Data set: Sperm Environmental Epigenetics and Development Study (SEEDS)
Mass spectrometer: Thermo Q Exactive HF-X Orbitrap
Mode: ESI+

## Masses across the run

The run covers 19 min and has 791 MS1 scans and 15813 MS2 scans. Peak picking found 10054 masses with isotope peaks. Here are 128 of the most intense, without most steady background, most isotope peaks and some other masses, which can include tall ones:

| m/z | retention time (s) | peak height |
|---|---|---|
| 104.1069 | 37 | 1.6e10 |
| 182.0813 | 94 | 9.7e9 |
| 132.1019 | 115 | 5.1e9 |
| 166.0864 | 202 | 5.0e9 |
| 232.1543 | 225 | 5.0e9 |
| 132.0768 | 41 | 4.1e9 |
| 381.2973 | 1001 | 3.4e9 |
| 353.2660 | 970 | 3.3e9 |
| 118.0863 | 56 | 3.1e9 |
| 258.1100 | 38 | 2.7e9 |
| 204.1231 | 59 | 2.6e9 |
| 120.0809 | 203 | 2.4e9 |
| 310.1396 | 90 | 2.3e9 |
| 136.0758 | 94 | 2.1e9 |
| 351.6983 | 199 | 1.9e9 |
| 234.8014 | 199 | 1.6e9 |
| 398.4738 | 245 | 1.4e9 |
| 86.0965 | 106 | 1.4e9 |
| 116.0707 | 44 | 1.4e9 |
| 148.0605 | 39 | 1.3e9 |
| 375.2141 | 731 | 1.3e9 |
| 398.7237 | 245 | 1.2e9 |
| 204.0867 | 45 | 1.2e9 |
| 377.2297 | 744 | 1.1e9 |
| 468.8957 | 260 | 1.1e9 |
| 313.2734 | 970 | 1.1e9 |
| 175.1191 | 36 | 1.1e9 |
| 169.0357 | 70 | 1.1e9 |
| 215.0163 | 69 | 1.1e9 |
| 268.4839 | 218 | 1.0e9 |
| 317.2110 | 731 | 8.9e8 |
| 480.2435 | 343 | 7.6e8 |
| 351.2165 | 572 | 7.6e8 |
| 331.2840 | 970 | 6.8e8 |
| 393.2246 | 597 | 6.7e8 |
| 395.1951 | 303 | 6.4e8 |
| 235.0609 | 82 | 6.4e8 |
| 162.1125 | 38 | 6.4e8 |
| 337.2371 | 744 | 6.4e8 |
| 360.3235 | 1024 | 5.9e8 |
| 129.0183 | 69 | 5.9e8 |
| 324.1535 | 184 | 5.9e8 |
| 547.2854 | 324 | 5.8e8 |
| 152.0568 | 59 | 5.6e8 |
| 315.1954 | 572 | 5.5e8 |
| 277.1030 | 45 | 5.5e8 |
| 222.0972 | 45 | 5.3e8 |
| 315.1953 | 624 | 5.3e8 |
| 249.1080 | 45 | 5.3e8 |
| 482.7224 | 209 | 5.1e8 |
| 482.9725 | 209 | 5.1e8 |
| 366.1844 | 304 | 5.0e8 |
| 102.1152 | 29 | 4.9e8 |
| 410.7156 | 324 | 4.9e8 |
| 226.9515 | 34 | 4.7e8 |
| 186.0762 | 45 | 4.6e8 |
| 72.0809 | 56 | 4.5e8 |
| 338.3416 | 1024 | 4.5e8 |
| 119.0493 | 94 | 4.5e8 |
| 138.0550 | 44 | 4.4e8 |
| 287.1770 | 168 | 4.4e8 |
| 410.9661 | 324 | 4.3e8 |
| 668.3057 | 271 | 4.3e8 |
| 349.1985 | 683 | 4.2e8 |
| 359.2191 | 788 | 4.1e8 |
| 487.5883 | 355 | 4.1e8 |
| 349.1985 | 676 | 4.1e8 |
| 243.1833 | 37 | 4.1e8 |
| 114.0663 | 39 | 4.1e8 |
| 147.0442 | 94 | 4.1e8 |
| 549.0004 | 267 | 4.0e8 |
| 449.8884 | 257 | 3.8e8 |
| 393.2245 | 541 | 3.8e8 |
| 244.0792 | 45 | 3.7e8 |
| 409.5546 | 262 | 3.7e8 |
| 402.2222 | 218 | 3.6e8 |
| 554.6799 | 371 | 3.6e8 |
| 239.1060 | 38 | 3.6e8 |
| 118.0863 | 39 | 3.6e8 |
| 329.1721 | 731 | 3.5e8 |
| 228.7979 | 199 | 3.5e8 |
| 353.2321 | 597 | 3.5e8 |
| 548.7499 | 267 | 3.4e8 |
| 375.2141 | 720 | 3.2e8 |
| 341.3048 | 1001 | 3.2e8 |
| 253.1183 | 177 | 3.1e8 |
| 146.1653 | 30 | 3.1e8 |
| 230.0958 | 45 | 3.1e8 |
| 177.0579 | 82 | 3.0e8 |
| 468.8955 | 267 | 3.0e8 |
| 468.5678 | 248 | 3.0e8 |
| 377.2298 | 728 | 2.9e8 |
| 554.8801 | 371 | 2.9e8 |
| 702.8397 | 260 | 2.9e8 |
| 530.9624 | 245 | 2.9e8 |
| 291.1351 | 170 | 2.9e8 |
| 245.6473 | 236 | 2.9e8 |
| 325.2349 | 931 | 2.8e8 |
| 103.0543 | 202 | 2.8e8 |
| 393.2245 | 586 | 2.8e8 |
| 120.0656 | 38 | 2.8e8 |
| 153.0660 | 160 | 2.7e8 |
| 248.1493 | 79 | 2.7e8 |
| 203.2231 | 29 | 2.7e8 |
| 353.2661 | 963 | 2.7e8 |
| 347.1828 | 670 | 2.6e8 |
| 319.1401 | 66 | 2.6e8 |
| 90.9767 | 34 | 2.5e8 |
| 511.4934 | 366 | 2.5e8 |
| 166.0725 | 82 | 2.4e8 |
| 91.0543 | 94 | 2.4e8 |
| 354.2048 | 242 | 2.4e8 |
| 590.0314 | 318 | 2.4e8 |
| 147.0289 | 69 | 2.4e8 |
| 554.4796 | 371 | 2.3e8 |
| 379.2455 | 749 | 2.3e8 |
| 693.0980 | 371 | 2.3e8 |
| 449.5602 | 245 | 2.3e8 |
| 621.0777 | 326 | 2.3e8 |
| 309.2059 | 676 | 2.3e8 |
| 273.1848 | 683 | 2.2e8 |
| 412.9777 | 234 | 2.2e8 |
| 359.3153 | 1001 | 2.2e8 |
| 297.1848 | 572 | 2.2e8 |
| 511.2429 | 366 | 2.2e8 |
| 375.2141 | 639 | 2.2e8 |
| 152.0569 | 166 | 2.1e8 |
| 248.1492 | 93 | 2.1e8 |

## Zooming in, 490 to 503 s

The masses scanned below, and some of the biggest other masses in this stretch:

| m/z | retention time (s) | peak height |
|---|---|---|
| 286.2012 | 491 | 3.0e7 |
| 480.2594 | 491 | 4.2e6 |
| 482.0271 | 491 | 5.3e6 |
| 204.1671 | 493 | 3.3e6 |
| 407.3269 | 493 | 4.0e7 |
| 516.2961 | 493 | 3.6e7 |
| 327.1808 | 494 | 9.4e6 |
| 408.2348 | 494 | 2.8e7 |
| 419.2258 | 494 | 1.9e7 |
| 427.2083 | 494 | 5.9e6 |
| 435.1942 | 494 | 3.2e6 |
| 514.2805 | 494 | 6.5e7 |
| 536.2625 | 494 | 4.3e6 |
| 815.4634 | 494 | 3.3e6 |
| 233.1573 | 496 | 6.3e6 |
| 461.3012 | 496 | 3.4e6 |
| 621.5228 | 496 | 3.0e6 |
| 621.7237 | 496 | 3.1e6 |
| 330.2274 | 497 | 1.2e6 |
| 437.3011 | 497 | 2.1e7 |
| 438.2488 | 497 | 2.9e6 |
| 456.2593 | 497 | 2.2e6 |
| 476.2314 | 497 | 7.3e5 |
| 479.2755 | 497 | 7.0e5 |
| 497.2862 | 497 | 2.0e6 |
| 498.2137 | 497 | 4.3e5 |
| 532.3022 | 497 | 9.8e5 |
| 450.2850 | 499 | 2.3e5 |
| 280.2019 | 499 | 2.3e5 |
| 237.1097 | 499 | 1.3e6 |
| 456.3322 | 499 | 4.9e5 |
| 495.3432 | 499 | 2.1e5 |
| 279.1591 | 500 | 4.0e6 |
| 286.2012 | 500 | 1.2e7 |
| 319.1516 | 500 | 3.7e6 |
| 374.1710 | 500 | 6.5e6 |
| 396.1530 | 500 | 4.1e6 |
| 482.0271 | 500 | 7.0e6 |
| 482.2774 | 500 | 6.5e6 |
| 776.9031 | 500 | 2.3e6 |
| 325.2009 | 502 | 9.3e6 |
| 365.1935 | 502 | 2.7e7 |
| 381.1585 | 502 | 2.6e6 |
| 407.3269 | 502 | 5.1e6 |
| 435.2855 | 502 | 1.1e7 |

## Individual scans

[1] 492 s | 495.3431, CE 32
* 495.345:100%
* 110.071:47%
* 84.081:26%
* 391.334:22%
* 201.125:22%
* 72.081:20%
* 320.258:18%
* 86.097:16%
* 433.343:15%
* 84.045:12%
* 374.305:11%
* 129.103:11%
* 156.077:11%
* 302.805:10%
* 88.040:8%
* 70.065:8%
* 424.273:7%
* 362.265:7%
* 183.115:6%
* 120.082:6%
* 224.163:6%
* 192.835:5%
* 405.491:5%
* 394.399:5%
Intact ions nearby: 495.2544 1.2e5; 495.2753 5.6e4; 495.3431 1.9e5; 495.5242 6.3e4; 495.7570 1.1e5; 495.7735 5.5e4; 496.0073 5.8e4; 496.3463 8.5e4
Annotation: Low-mass fragments fit 110.071 C5H8N3+, 88.040 C3H6NO2+, 86.097 C5H12N+, 84.081 C5H10N+, 84.045 C4H6NO+, 72.081 C4H10N+, 70.065 C4H8N+. Possible markers: 110.071 (histidine immonium), 86.097 (leucine or isoleucine immonium), 84.081 (lysine or pipecolate immonium). Formula: undetermined. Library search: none. The spectrum may be mixed.

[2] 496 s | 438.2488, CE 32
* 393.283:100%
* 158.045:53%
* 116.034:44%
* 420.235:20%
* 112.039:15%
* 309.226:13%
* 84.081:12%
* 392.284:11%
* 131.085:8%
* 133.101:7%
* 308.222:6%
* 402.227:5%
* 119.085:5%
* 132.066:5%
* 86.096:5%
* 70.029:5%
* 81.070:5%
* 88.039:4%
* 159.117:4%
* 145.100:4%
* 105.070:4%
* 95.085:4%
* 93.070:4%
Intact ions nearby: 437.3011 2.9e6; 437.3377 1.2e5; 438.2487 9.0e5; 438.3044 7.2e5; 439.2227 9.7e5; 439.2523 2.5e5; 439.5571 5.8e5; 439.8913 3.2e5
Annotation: Tentative composition C23H36NO7+. A better scan would help confirm this.

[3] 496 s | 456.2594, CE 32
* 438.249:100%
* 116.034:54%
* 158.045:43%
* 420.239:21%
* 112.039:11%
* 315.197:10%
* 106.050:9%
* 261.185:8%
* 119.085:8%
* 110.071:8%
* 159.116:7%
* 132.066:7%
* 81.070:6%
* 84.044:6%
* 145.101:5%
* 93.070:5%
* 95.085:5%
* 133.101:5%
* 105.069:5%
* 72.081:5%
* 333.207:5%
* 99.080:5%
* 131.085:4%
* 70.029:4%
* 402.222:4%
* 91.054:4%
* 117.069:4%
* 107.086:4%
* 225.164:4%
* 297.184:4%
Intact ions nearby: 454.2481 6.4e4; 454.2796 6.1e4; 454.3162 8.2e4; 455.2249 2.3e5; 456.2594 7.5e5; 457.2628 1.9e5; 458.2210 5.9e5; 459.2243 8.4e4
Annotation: Composition C23H38NO8+; not identified further. Confidence 0.93.
Peak assignments:
- m/z 70.029 C3H4NO+
- m/z 72.081 C4H10N+
- m/z 81.070 C6H9+
- m/z 84.044 C4H6NO+
- m/z 91.054 C7H7+
- m/z 93.070 C7H9+
- m/z 95.085 C7H11+
- m/z 99.080 C6H11O+
- m/z 105.069 C8H9+
- m/z 106.050 C3H8NO3+
- m/z 107.086 C8H11+
- m/z 112.039 C5H6NO2+
- m/z 116.034 C4H6NO3+
- m/z 117.069 C9H9+
- m/z 119.085 C9H11+
- m/z 131.085 C10H11+
- m/z 132.066 C5H10NO3+
- m/z 133.101 C10H13+
- m/z 145.101 C11H13+
- m/z 158.045 C6H8NO4+
- m/z 159.116 C12H15+
- m/z 225.164 C17H21+
- m/z 261.185 C17H25O2+ loss of C6H13NO6
- m/z 315.197 C20H27O3+
- m/z 333.207 C20H29O4+ loss of C3H9NO4
- m/z 420.239 C23H34NO6+ loss of 2 H2O
- m/z 438.249 C23H36NO7+ loss of H2O

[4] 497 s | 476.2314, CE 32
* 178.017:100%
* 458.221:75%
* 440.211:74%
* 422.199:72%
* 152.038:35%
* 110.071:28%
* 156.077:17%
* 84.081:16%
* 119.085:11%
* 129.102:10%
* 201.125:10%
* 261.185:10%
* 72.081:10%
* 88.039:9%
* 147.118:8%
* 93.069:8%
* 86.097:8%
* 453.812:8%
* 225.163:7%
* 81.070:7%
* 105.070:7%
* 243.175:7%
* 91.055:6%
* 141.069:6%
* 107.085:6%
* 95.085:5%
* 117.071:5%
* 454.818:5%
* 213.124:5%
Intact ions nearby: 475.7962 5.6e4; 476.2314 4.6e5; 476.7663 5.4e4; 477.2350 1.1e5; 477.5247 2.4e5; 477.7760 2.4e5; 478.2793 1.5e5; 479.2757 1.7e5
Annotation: Mass differences fit H2O to 458.221, 2 H2O to 440.211, 3 H2O to 422.199. Low-mass fragments fit 156.077 C6H10N3O2+, 129.102 C6H13N2O+, 119.085 C9H11+, 107.085 C8H11+, 105.070 C8H9+, 95.085 C7H11+, 91.055 C7H7+, 88.039 C3H6NO2+, 86.097 C5H12N+, 84.081 C5H10N+, 81.070 C6H9+, 72.081 C4H10N+. Possible markers: 84.081 (lysine or pipecolate immonium). Formula: undetermined. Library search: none.

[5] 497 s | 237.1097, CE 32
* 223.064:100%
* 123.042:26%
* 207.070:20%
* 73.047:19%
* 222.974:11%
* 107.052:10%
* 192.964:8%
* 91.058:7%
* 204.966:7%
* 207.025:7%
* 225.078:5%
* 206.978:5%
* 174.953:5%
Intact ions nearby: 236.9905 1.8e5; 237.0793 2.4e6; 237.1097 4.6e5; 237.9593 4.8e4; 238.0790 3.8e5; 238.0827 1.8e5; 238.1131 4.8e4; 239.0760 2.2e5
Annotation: Likely siloxane background ion. Confidence 0.95. The spectrum may be mixed.

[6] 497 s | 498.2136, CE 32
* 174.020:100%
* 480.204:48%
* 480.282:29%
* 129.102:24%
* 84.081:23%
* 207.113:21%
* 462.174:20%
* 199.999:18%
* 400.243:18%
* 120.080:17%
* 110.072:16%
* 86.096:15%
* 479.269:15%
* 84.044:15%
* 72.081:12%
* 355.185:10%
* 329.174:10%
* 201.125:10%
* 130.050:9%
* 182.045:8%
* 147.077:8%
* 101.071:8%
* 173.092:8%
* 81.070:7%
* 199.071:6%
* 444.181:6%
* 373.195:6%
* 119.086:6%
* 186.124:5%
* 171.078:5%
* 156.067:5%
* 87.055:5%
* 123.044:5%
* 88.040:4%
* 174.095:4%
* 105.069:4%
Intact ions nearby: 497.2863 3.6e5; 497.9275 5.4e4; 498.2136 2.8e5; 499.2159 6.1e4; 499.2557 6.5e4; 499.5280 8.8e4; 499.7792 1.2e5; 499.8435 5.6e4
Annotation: Mass differences fit H2O to 480.204. Low-mass fragments fit 173.092 C7H13N2O3+, 130.050 C5H8NO3+, 129.102 C6H13N2O+, 120.080 C8H10N+, 119.086 C9H11+, 101.071 C4H9N2O+, 86.096 C5H12N+, 84.081 C5H10N+, 84.044 C4H6NO+, 81.070 C6H9+, 72.081 C4H10N+. Possible markers: 120.080 (phenylalanine immonium), 86.096 (leucine or isoleucine immonium), 84.081 (lysine or pipecolate immonium). Formula: undetermined. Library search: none.

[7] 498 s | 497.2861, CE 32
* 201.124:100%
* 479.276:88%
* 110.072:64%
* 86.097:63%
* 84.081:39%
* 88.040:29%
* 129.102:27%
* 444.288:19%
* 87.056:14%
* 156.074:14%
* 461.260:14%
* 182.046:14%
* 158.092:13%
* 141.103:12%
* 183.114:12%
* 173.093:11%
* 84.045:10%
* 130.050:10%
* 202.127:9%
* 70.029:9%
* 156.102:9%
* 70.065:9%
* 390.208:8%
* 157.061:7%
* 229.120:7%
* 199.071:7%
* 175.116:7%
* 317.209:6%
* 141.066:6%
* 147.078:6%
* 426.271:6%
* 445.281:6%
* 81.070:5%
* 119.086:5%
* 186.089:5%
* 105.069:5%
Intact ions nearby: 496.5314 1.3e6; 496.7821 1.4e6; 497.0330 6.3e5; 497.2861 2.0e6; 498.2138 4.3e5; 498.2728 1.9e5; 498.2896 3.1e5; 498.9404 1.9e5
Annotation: Tentative composition C25H41N2O8+. This ion alone may not settle the call. Confidence 0.89. The spectrum may be mixed.
Peak assignments:
- m/z 70.029 C3H4NO+
- m/z 70.065 C4H8N+
- m/z 81.070 C6H9+
- m/z 84.045 C4H6NO+
- m/z 84.081 C5H10N+
- m/z 86.097 C5H12N+
- m/z 87.056 C3H7N2O+
- m/z 88.040 C3H6NO2+
- m/z 119.086 C9H11+
- m/z 129.102 C6H13N2O+
- m/z 130.050 C5H8NO3+
- m/z 141.066 C6H9N2O2+
- m/z 141.103 C7H13N2O+
- m/z 156.102 C8H14NO2+
- m/z 157.061 C6H9N2O3+
- m/z 173.093 C7H13N2O3+
- m/z 182.046 C8H8NO4+
- m/z 199.071 C8H11N2O4+
- m/z 201.124 C9H17N2O3+
- m/z 479.276 C25H39N2O7+ loss of H2O

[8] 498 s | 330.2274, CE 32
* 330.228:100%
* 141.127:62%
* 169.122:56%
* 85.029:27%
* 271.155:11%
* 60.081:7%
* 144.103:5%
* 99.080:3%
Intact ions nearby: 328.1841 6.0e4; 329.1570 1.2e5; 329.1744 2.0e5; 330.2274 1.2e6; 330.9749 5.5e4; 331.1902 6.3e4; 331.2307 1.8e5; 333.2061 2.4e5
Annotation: Level 3: CAR 10:1;O | C17H31NO5 | [M+H]+.
Peak assignments:
- m/z 60.081 C3H10N+
- m/z 85.029 C4H5O2+
- m/z 99.080 C6H11O+
- m/z 141.127 C9H17O+ loss of C8H15NO4
- m/z 144.103 C7H14NO2+ loss of C10H18O3
- m/z 169.122 C10H17O2+ loss of C7H15NO3
- m/z 271.155 C14H23O5+ loss of C3H9N
- m/z 330.228 C17H32NO5+ precursor

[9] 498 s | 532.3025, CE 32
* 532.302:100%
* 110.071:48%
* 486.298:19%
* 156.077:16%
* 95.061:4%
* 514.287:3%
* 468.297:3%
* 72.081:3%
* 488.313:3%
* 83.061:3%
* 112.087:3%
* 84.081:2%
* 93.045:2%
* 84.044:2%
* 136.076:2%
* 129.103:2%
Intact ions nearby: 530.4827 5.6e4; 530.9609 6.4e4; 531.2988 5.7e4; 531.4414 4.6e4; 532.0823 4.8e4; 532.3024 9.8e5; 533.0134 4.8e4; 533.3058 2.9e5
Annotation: Mass differences fit CH2O2 to 486.298. Ranked ion formulas (unconfirmed): C28H42N3O7+, score 0.60. If right, neutral C28H41N3O7, [M+H]+. If C28H42N3O7+: assigned ions: 488.313 C27H42N3O5+, 486.298 C27H40N3O5+, 156.077 C6H10N3O2+, 136.076 C8H10NO+, 129.103 C6H13N2O+, 112.087 C5H10N3+, 110.071 C5H8N3+, 95.061 C5H7N2+, 93.045 C5H5N2+, 84.081 C5H10N+, 84.044 C4H6NO+, 83.061 C4H7N2+, 72.081 C4H10N+. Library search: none.

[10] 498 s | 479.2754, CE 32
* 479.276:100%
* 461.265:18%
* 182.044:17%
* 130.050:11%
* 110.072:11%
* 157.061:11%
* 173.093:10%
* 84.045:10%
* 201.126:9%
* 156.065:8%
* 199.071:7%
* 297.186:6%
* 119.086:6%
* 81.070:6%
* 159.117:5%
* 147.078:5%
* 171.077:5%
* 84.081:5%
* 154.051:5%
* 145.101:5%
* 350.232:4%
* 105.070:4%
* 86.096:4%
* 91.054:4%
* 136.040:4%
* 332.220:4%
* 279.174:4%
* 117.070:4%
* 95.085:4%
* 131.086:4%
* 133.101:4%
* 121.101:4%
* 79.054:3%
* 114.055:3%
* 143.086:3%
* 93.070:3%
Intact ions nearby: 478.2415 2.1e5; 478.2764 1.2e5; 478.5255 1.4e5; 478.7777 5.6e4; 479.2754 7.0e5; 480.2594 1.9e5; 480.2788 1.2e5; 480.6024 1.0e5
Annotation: Tentative composition C25H39N2O7+. Confidence 0.63.
Peak assignments:
- m/z 79.054 C6H7+
- m/z 81.070 C6H9+
- m/z 84.045 C4H6NO+
- m/z 84.081 C5H10N+
- m/z 86.096 C5H12N+
- m/z 91.054 C7H7+
- m/z 93.070 C7H9+
- m/z 95.085 C7H11+
- m/z 105.070 C8H9+
- m/z 114.055 C5H8NO2+
- m/z 117.070 C9H9+
- m/z 119.086 C9H11+
- m/z 121.101 C9H13+
- m/z 130.050 C5H8NO3+
- m/z 131.086 C10H11+
- m/z 133.101 C10H13+
- m/z 136.040 C7H6NO2+
- m/z 143.086 C11H11+
- m/z 145.101 C11H13+
- m/z 154.051 C7H8NO3+
- m/z 156.065 C7H10NO3+
- m/z 157.061 C6H9N2O3+
- m/z 159.117 C12H15+
- m/z 171.077 C7H11N2O3+
- m/z 173.093 C7H13N2O3+
- m/z 182.044 C8H8NO4+
- m/z 199.071 C8H11N2O4+
- m/z 297.186 C20H25O2+ loss of C5H14N2O5
- m/z 461.265 C25H37N2O6+ loss of H2O
- m/z 479.276 C25H39N2O7+ precursor

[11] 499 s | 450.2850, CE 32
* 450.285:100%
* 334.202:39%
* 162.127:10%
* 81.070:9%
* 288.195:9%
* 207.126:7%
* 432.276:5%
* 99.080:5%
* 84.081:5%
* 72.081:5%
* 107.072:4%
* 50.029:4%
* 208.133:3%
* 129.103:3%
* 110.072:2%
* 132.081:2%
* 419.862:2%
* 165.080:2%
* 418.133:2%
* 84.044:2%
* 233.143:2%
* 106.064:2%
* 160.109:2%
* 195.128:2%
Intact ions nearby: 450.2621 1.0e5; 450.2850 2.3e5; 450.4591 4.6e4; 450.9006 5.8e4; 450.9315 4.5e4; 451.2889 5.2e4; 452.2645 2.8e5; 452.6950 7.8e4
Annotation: Tentative composition C25H40NO6+. Confidence 0.83. The spectrum may be mixed.
Peak assignments:
- m/z 72.081 C4H10N+
- m/z 81.070 C6H9+
- m/z 84.044 C4H6NO+
- m/z 84.081 C5H10N+
- m/z 99.080 C6H11O+
- m/z 106.064 C7H8N+
- m/z 132.081 C9H10N+
- m/z 162.127 C11H16N+
- m/z 207.126 C12H17NO2+•
- m/z 208.133 C12H18NO2+
- m/z 334.202 C19H28NO4+ loss of C6H12O2
- m/z 432.276 C25H38NO5+ loss of H2O
- m/z 450.285 C25H40NO6+ precursor

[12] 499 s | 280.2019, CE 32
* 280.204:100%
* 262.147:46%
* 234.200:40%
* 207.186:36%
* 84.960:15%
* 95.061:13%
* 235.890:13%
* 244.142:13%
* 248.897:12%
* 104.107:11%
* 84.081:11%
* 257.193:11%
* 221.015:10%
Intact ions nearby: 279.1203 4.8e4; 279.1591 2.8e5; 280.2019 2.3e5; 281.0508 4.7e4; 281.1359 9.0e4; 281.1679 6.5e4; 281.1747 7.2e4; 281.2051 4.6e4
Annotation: Composition C15H26N3O2+; not identified further. A better scan would help confirm this.

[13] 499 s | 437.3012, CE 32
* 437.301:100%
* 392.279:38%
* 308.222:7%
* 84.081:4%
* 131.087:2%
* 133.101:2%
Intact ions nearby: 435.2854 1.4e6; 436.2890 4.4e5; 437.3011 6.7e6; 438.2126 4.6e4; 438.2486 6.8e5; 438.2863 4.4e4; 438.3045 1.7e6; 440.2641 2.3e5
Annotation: Tentative composition C24H41N2O5+. A better scan would help confirm this. Confidence 0.79.
Peak assignments:
- m/z 84.081 C5H10N+
- m/z 131.087 C10H11+
- m/z 133.101 C10H13+
- m/z 308.222 C18H30NO3+ loss of C6H11NO2
- m/z 392.279 C23H38NO4+ loss of CH3NO
- m/z 437.301 C24H41N2O5+ precursor

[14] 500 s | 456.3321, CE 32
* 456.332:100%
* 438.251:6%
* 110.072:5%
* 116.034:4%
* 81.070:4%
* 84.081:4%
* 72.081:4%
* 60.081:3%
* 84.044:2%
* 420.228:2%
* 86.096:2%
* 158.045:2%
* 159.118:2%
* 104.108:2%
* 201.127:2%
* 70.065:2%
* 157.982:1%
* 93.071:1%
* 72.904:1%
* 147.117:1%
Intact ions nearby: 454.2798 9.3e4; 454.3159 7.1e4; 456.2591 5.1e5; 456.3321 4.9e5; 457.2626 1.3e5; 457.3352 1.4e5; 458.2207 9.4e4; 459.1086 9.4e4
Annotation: Tentative composition C25H46NO6+. The call may need more than this one scan. Confidence 0.76. The spectrum may be mixed.
Peak assignments:
- m/z 60.081 C3H10N+
- m/z 70.065 C4H8N+
- m/z 72.081 C4H10N+
- m/z 81.070 C6H9+
- m/z 84.044 C4H6NO+
- m/z 84.081 C5H10N+
- m/z 86.096 C5H12N+
- m/z 93.071 C7H9+
- m/z 104.108 C5H14NO+
- m/z 116.034 C4H6NO3+
- m/z 147.117 C11H15+
- m/z 158.045 C6H8NO4+
- m/z 159.118 C12H15+
- m/z 201.127 C14H17O+
- m/z 456.332 C25H46NO6+ precursor

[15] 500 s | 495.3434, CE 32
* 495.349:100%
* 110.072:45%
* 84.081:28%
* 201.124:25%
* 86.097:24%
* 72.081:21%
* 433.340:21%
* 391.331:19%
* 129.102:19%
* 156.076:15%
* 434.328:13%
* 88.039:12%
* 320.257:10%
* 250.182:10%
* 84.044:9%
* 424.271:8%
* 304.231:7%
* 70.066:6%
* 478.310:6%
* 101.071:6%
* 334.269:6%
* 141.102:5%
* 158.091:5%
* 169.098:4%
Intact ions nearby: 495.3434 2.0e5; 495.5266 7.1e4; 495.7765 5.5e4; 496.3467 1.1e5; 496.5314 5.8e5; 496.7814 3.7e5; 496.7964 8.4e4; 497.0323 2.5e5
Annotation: Low-mass fragments fit 169.098 C8H13N2O2+, 110.072 C5H8N3+, 101.071 C4H9N2O+, 88.039 C3H6NO2+, 86.097 C5H12N+, 84.081 C5H10N+, 84.044 C4H6NO+, 72.081 C4H10N+, 70.066 C4H8N+. Possible markers: 110.072 (histidine immonium), 86.097 (leucine or isoleucine immonium), 84.081 (lysine or pipecolate immonium). Formula: undetermined. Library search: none.

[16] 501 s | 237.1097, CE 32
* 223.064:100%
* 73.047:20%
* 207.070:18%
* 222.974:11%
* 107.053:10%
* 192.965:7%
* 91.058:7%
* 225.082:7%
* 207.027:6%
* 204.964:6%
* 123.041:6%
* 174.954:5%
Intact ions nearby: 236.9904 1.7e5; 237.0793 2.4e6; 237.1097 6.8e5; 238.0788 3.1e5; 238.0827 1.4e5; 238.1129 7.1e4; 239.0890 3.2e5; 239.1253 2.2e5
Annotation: Likely siloxane background ion. Confidence 0.95. The spectrum may be mixed.

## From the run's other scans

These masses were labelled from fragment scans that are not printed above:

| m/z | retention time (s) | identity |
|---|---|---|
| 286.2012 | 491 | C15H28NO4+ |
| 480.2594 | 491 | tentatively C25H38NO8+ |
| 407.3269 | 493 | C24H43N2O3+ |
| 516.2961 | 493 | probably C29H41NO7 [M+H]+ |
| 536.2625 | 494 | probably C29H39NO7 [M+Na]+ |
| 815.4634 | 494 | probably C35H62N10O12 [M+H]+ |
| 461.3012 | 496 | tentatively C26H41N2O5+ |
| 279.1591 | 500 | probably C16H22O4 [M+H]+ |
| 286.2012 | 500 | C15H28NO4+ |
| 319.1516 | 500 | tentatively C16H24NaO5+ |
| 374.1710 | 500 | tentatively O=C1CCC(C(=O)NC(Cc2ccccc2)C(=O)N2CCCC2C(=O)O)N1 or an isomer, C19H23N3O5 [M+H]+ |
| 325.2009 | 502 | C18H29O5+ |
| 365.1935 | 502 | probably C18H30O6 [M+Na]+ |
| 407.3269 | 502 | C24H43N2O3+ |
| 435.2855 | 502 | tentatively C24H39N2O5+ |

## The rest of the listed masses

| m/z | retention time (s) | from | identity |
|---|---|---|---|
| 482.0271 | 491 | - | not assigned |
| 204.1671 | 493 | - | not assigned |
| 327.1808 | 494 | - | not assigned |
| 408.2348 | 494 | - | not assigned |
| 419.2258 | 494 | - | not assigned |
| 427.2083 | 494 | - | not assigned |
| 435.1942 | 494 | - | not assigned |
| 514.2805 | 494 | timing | probably [M+H]+ of the molecule that gives 536.2625 (C29H39NO7) |
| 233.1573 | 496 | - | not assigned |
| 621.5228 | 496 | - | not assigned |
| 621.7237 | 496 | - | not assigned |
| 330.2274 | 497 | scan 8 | CAR 10:1;O, C17H31NO5 [M+H]+ |
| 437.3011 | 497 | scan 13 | tentatively C24H41N2O5+ |
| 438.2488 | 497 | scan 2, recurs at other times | tentatively C23H36NO7+ (perhaps background, or a peak's tail) |
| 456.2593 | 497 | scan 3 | C23H38NO8+ |
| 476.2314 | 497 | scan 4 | not assigned |
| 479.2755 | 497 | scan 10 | tentatively C25H39N2O7+ |
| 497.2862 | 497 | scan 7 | tentatively C25H41N2O8+ (the spectrum may be mixed) |
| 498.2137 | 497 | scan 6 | not assigned |
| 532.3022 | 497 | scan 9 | not assigned |
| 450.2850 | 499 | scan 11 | tentatively C25H40NO6+ (the spectrum may be mixed) |
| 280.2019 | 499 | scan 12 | probably C15H26N3O2+ |
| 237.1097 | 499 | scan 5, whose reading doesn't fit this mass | not assigned |
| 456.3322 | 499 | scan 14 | tentatively C25H46NO6+ (the spectrum may be mixed) |
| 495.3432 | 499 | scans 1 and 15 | not assigned |
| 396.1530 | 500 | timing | probably [M+Na]+ of the molecule that gives 374.1710 (C19H23N3O5) |
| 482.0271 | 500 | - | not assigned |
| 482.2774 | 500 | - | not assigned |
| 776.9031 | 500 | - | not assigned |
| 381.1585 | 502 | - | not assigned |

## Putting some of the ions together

- At 494 s, 2 masses probably come from one molecule, C29H39NO7: 536.2625 [M+Na]+ and 514.2805 [M+H]+.
- At 500 s, 2 masses probably come from one molecule, tentatively O=C1CCC(C(=O)NC(Cc2ccccc2)C(=O)N2CCCC2C(=O)O)N1 or an isomer (C19H23N3O5): 374.1710 [M+H]+ and 396.1530 [M+Na]+.